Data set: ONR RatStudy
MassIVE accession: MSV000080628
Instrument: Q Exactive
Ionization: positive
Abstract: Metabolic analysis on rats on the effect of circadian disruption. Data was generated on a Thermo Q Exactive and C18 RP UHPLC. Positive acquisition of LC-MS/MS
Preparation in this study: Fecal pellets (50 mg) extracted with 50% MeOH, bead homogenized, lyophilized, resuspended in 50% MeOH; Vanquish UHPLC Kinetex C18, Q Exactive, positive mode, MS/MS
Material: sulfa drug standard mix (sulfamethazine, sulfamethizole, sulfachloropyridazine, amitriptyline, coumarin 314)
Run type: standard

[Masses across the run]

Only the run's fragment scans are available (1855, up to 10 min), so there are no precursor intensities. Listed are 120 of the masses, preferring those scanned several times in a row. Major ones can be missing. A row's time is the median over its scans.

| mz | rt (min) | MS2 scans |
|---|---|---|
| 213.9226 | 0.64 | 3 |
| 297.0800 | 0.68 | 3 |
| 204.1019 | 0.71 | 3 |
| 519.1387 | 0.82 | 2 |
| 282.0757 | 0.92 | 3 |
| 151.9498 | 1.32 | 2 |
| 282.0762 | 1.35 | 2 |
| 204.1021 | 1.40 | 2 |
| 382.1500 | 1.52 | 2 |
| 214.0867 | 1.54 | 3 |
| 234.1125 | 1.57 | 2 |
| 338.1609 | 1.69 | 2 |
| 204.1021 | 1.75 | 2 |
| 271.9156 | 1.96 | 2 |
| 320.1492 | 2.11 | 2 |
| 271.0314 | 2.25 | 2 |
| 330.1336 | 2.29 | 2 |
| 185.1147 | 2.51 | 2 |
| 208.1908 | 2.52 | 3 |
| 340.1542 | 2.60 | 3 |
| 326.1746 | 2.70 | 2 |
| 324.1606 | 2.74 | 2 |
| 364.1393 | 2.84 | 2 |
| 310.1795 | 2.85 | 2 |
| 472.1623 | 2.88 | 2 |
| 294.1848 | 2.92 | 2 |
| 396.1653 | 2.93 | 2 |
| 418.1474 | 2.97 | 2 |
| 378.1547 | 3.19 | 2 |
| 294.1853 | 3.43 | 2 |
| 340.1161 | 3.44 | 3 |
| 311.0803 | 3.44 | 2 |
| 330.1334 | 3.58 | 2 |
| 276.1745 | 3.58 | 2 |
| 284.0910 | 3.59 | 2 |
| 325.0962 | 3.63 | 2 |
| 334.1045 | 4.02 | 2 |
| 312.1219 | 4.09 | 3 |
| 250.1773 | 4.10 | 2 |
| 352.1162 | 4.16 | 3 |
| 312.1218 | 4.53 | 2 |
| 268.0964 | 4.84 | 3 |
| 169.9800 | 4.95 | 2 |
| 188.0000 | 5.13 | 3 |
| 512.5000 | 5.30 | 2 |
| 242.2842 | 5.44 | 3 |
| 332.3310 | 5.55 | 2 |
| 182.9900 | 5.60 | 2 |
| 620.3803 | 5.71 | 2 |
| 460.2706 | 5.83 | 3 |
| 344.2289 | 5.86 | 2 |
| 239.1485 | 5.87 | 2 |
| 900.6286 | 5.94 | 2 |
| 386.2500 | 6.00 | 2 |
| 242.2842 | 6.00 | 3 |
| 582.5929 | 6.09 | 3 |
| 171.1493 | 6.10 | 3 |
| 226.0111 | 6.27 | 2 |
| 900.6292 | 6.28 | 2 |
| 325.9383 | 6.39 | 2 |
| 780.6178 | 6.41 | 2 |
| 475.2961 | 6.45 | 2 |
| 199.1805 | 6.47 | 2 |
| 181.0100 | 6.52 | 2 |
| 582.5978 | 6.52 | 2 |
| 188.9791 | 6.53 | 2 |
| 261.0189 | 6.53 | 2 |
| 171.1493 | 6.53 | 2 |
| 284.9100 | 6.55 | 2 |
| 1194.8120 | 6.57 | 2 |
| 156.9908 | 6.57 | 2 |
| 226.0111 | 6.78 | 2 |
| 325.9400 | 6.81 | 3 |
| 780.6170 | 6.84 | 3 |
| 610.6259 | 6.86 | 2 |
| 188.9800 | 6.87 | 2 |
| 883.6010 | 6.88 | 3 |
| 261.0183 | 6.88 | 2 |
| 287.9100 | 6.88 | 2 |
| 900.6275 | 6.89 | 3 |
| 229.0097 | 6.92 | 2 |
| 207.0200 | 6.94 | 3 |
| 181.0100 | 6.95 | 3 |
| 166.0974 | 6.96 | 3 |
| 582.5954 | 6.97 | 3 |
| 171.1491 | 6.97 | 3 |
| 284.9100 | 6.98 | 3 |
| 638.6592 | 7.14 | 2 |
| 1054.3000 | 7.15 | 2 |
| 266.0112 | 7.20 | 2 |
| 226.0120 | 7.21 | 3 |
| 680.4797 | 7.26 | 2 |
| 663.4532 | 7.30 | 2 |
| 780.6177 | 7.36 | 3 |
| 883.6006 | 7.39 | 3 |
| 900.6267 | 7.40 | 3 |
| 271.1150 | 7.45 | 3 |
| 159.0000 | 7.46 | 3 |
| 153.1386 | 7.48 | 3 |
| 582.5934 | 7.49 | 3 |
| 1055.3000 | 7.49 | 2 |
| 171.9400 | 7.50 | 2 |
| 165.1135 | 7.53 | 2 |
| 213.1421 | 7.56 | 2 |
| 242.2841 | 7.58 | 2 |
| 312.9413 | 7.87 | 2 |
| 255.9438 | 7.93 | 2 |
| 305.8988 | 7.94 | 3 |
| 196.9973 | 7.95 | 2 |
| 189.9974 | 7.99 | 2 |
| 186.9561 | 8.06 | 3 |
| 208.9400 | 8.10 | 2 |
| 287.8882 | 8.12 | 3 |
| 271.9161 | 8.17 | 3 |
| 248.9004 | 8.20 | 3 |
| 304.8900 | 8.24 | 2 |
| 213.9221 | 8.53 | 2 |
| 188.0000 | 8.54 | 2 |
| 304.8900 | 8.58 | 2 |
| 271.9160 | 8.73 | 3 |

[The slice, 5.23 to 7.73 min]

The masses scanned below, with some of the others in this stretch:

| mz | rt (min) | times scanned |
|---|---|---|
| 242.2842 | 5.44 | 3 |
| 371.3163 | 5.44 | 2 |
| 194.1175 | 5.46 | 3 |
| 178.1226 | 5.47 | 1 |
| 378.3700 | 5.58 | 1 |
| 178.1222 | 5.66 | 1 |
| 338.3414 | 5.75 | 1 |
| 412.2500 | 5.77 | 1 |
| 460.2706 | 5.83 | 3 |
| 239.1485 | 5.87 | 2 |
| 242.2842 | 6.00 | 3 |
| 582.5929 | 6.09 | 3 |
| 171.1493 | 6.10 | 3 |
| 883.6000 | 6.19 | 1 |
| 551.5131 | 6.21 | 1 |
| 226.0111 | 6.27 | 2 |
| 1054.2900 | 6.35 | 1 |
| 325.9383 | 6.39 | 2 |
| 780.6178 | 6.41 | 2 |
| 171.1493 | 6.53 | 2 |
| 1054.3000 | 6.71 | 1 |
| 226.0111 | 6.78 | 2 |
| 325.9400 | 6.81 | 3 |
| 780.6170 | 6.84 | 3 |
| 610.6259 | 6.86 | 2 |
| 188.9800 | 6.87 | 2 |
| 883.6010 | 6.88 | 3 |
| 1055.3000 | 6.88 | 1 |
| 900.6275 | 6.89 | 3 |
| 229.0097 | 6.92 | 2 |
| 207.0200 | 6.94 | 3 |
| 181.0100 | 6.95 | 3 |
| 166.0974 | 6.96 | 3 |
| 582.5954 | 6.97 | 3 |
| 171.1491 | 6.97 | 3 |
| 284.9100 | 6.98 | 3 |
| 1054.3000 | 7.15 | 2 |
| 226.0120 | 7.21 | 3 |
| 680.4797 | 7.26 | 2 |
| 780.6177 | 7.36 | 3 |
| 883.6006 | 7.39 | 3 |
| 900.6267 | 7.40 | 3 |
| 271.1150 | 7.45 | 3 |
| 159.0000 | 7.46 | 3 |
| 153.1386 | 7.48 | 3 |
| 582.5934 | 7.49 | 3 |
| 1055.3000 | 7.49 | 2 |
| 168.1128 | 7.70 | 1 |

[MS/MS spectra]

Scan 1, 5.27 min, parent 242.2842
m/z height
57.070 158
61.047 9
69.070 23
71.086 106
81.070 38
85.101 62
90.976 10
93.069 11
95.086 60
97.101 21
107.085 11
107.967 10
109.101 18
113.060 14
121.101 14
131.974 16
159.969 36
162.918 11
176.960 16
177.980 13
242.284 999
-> Ion formula C16H36N+; adduct and structure open. Likely class: Organonitrogen compounds.
Peak assignments:
57.070 C4H9+ (loss of C12H27N)
69.070 C5H9+
71.086 C5H11+ (loss of C11H25N)
85.101 C6H13+ (loss of C10H23N)
97.101 C7H13+
242.284 precursor

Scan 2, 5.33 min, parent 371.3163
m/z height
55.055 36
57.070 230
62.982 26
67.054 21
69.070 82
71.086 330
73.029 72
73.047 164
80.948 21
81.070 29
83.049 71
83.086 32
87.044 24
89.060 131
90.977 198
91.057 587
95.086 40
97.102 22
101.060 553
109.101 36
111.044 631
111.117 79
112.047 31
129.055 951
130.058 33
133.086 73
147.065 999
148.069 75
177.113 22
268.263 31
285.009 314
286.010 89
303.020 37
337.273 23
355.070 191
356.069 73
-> Formula C22H42O4, ion [M+H]+. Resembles Di(2-ethylhexyl) adipate (CCCCC(CC)COC(=O)CCCCC(=O)OCC(CC)CCCC) but not peak for peak; possibly an isomer. Class: Fatty Acyls.
Peak assignments:
55.055 C4H7+
57.070 C4H9+
71.086 C5H11+
83.049 C5H7O+
101.060 C5H9O2+
111.044 C6H7O2+
129.055 C6H9O3+
147.065 C6H11O4+

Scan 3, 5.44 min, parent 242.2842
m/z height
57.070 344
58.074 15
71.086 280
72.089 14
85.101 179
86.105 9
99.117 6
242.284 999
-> Ion formula C16H36N+; adduct and structure open. Likely class: Organonitrogen compounds.
Peak assignments:
57.070 C4H9+ (loss of C12H27N)
71.086 C5H11+ (loss of C11H25N)
85.101 C6H13+ (loss of C10H23N)
242.284 precursor

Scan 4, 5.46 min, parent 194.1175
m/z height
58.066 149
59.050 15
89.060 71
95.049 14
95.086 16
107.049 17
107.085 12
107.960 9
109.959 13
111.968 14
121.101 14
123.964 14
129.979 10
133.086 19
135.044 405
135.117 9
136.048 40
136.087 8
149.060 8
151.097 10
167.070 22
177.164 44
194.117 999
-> Ion formula C11H16NO2+; adduct and structure open.
Peak assignments:
58.066 C3H8N+ (loss of C8H8O2)
107.049 C7H7O+ (loss of C4H9NO)
135.044 C8H7O2+ (loss of C3H9N)
194.117 precursor
Ranked candidates for C11H16NO2 [M]+:
(4-carboxyphenyl)methyl-trimethylazanium, C[N+](C)(C)Cc1ccc(C(=O)O)cc1 (0.15)
other (0.85)

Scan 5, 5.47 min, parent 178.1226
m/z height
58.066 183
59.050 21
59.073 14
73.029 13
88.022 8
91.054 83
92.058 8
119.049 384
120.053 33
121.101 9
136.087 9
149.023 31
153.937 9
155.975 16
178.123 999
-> Ion formula C11H16NO+; adduct and structure open. Likely class: Benzene and substituted derivatives.
Peak assignments:
58.066 C3H8N+ (loss of C8H8O)
59.050 C3H7O+ (loss of C8H9N)
91.054 C7H7+ (loss of C4H9NO)
119.049 C8H7O+ (loss of C3H9N)
178.123 precursor
Ranked candidates for C11H16NO [M]+:
(3-formylphenyl)methyl-trimethylazanium, C[N+](C)(C)Cc1cccc(C=O)c1 (0.31)
(2-formylphenyl)methyl-trimethylazanium, C[N+](C)(C)Cc1ccccc1C=O (0.27)
trimethyl(phenacyl)azanium, C[N+](C)(C)CC(=O)c1ccccc1 (0.16)
(4-formylphenyl)methyl-trimethylazanium, C[N+](C)(C)Cc1ccc(C=O)cc1 (0.04)
other (0.22)

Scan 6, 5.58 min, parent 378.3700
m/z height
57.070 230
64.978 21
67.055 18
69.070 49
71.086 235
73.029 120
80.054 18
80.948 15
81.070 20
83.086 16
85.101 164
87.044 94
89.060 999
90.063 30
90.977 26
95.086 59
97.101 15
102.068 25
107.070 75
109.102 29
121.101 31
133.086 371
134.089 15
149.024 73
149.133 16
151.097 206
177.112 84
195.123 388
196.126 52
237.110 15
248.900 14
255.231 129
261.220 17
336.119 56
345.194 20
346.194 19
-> Small ions: 107.070 C4H11O3+, 95.086 C7H11+, 89.060 C4H9O2+, 87.044 C4H7O2+, 85.101 C6H13+, 73.029 C3H5O2+, 71.086 C5H11+, 57.070 C4H9+. Formula: undetermined. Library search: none.

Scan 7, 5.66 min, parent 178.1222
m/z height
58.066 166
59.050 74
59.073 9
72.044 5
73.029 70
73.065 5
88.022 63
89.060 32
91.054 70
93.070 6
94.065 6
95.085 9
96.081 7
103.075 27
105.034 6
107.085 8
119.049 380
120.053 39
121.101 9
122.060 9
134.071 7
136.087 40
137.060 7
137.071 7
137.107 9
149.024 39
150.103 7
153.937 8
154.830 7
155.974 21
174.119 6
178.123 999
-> Ion formula C11H16NO+; adduct and structure open.
Peak assignments:
58.066 C3H8N+ (loss of C8H8O)
59.050 C3H7O+ (loss of C8H9N)
91.054 C7H7+ (loss of C4H9NO)
119.049 C8H7O+ (loss of C3H9N)
178.123 precursor
Ranked candidates for C11H16NO [M]+:
trimethyl(phenacyl)azanium, C[N+](C)(C)CC(=O)c1ccccc1 (0.40)
(2-formylphenyl)methyl-trimethylazanium, C[N+](C)(C)Cc1ccccc1C=O (0.14)
(3-formylphenyl)methyl-trimethylazanium, C[N+](C)(C)Cc1cccc(C=O)c1 (0.10)
(4-formylphenyl)methyl-trimethylazanium, C[N+](C)(C)Cc1ccc(C=O)cc1 (0.03)
other (0.33)

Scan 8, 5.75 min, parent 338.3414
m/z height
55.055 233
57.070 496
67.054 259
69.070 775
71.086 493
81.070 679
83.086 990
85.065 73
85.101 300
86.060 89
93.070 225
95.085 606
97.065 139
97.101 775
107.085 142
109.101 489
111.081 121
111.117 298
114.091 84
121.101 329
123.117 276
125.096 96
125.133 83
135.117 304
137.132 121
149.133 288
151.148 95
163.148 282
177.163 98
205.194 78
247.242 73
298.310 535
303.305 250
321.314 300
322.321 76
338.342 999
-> FA 22:1 amide, C22H43NO, [M+H]+ (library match). Belongs to fatty acid amide.
Peak assignments:
55.055 C4H7+
57.070 C4H9+
67.054 C5H7+
69.070 C5H9+
71.086 C5H11+
81.070 C6H9+
83.086 C6H11+
85.101 C6H13+
86.060 C4H8NO+
93.070 C7H9+
95.085 C7H11+
97.065 C6H9O+
97.101 C7H13+
107.085 C8H11+
109.101 C8H13+
111.081 C7H11O+
111.117 C8H15+
114.091 C6H12NO+
121.101 C9H13+
123.117 C9H15+
125.096 C8H13O+
125.133 C9H17+
135.117 C10H15+
137.132 C10H17+
149.133 C11H17+
163.148 C12H19+
177.163 C13H21+
303.305 C22H39+ (loss of H2O + NH3)
321.314 C22H41O+ (loss of NH3)
338.342 precursor

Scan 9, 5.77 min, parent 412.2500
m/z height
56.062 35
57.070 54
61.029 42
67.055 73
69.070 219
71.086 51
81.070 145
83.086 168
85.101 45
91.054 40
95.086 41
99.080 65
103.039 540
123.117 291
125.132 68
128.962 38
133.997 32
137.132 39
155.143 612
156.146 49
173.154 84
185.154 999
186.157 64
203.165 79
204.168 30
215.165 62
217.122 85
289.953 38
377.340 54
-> Ion C18H38NO9+, likely [M+NH4]+ of C18H34O9; structure open.
Peak assignments:
57.070 C4H9+
61.029 C2H5O2+
67.055 C5H7+
69.070 C5H9+
71.086 C5H11+
81.070 C6H9+
83.086 C6H11+
85.101 C6H13+
91.054 C7H7+
95.086 C7H11+
99.080 C6H11O+
103.039 C4H7O3+
123.117 C9H15+
125.132 C9H17+
155.143 C10H19O+
173.154 C10H21O2+
185.154 C11H21O2+
203.165 C11H23O3+
215.165 C12H23O3+ (loss of C6H15NO6)
217.122 C14H17O2+

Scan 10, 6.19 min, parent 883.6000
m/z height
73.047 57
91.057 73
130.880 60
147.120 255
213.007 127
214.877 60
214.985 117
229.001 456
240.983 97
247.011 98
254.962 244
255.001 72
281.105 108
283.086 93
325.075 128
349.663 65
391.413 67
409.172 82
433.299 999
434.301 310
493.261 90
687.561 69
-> Tentative composition C54H84NaO8+. This ion alone may not settle the call. Much of the strong signal is not assigned to this ion.

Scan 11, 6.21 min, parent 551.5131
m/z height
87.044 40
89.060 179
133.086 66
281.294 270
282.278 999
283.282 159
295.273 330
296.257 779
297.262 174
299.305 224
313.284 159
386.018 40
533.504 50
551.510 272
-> Tentative composition C34H67N2O3+.
Peak assignments:
281.294 C18H37N2+
282.278 C18H36NO+
295.273 C18H35N2O+
296.257 C18H34NO2+
299.305 C18H39N2O+
313.284 C18H37N2O2+
533.504 C34H65N2O2+ (loss of H2O)
551.510 precursor

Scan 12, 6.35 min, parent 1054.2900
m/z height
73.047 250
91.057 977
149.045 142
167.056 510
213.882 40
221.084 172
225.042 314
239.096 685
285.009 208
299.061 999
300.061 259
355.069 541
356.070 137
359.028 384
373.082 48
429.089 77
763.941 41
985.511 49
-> Likely siloxane background ion.

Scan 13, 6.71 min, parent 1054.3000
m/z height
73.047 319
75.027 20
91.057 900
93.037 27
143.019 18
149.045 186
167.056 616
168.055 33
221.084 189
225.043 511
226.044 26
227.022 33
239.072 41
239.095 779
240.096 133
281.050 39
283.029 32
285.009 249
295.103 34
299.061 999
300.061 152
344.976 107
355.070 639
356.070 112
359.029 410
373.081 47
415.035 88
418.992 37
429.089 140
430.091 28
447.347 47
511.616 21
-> Likely siloxane background ion.

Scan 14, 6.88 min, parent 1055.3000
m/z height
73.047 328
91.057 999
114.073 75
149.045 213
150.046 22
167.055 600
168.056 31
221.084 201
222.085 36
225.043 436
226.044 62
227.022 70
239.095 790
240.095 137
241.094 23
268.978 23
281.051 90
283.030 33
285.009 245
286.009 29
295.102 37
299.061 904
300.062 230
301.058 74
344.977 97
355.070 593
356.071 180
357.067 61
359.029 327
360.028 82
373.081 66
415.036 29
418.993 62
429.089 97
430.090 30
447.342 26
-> Likely siloxane background ion.

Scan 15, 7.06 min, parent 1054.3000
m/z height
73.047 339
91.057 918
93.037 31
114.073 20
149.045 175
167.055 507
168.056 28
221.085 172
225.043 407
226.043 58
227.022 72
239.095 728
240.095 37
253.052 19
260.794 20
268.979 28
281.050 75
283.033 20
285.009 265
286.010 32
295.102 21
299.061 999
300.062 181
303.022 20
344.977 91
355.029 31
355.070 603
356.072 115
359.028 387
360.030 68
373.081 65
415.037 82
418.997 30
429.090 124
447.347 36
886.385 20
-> Likely siloxane background ion.

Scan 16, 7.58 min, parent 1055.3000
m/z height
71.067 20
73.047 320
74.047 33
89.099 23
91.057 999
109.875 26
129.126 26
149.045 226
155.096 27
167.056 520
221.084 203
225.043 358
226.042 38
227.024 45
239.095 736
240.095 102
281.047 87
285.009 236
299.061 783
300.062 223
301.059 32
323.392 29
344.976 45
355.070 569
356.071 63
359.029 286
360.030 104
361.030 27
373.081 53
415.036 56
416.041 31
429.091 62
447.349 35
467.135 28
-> Likely siloxane background ion.

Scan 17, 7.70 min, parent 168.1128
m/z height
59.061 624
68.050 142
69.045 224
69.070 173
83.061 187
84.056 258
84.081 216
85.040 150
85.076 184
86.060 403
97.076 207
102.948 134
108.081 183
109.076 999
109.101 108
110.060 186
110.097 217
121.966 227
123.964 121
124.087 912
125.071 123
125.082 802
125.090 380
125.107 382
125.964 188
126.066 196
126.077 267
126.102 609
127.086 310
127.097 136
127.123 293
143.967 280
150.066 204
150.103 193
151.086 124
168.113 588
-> Tentative composition C8H14N3O+.
Peak assignments:
59.061 C2H7N2+ (loss of C6H7NO)
68.050 C4H6N+ (loss of C4H8N2O)
69.045 C3H5N2+ (loss of C5H9NO)
69.070 C5H9+ (loss of C3H5N3O)
83.061 C4H7N2+ (loss of C4H7NO)
84.056 C3H6N3+ (loss of C5H8O)
84.081 C5H10N+ (loss of C3H4N2O)
85.040 C3H5N2O+ (loss of C5H9N)
85.076 C4H9N2+ (loss of C4H5NO)
86.060 C4H8NO+ (loss of C4H6N2)
97.076 C5H9N2+ (loss of C3H5NO)
108.081 C7H10N+ (loss of CH4N2O)
109.076 C6H9N2+ (loss of C2H5NO)
110.060 C6H8NO+ (loss of C2H6N2)
110.097 C7H12N+ (loss of CH2N2O)
124.087 C6H10N3+ (loss of C2H4O)
125.071 C6H9N2O+ (loss of C2H5N)
125.107 C7H13N2+ (loss of HNCO)
126.066 C5H8N3O+ (loss of C3H6)
126.102 C6H12N3+ (loss of C2H2O)
127.086 C6H11N2O+ (loss of C2H3N)
150.103 C8H12N3+ (loss of H2O)
151.086 C8H11N2O+ (loss of NH3)
168.113 precursor

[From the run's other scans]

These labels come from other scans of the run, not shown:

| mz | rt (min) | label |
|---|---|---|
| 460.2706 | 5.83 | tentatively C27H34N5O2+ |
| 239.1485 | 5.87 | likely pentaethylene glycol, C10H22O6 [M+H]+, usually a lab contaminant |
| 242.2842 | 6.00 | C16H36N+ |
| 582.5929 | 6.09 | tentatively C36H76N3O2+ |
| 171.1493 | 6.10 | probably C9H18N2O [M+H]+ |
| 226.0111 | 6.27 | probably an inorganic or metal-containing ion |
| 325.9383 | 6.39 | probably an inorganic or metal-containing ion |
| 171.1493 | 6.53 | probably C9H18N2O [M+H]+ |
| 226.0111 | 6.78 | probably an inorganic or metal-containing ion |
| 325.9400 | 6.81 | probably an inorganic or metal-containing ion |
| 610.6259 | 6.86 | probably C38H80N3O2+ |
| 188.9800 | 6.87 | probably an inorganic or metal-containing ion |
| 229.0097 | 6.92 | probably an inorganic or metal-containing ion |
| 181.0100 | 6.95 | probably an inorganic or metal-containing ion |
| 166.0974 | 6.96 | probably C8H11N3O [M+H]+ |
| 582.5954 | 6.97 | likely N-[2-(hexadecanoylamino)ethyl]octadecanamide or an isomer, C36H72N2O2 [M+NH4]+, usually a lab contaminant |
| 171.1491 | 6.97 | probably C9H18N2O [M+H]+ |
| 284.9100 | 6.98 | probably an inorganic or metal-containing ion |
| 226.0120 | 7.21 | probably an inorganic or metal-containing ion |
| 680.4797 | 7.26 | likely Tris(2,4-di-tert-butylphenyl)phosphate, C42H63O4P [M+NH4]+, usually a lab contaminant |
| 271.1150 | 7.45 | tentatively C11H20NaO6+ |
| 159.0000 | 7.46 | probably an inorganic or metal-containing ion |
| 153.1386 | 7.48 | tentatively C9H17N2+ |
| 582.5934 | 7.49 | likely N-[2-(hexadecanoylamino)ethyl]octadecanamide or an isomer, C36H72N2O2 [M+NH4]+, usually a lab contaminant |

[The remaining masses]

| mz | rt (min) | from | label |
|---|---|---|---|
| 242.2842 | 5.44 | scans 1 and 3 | C16H36N+ |
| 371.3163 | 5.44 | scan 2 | tentatively Di(2-ethylhexyl) adipate or an isomer, C22H42O4 [M+H]+, usually a lab contaminant |
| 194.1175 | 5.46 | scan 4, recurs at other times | C11H16NO2+ (perhaps background, or a peak's tail) |
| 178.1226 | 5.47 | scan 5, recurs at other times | C11H16NO+ (perhaps background, or a peak's tail) |
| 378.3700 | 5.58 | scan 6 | unassigned |
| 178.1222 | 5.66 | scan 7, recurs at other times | C11H16NO+ (perhaps background, or a peak's tail) |
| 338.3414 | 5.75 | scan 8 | putatively FA 22:1 amide, C22H43NO [M+H]+, usually a lab contaminant |
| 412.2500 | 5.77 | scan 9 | probably C18H34O9 [M+NH4]+ |
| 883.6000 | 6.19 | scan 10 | tentatively C54H84NaO8+ (the spectrum may be mixed) |
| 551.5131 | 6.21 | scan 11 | tentatively C34H67N2O3+ |
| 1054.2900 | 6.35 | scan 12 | probably a siloxane background ion |
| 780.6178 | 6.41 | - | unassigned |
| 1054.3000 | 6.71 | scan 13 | probably a siloxane background ion |
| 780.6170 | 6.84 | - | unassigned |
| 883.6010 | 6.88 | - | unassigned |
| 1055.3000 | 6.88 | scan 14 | probably a siloxane background ion |
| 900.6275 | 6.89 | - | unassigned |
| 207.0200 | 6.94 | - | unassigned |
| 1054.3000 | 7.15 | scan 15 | probably a siloxane background ion |
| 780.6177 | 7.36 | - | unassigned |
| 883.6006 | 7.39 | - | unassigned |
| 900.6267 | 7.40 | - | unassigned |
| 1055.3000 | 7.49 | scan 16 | probably a siloxane background ion |
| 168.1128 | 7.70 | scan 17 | tentatively C8H14N3O+ |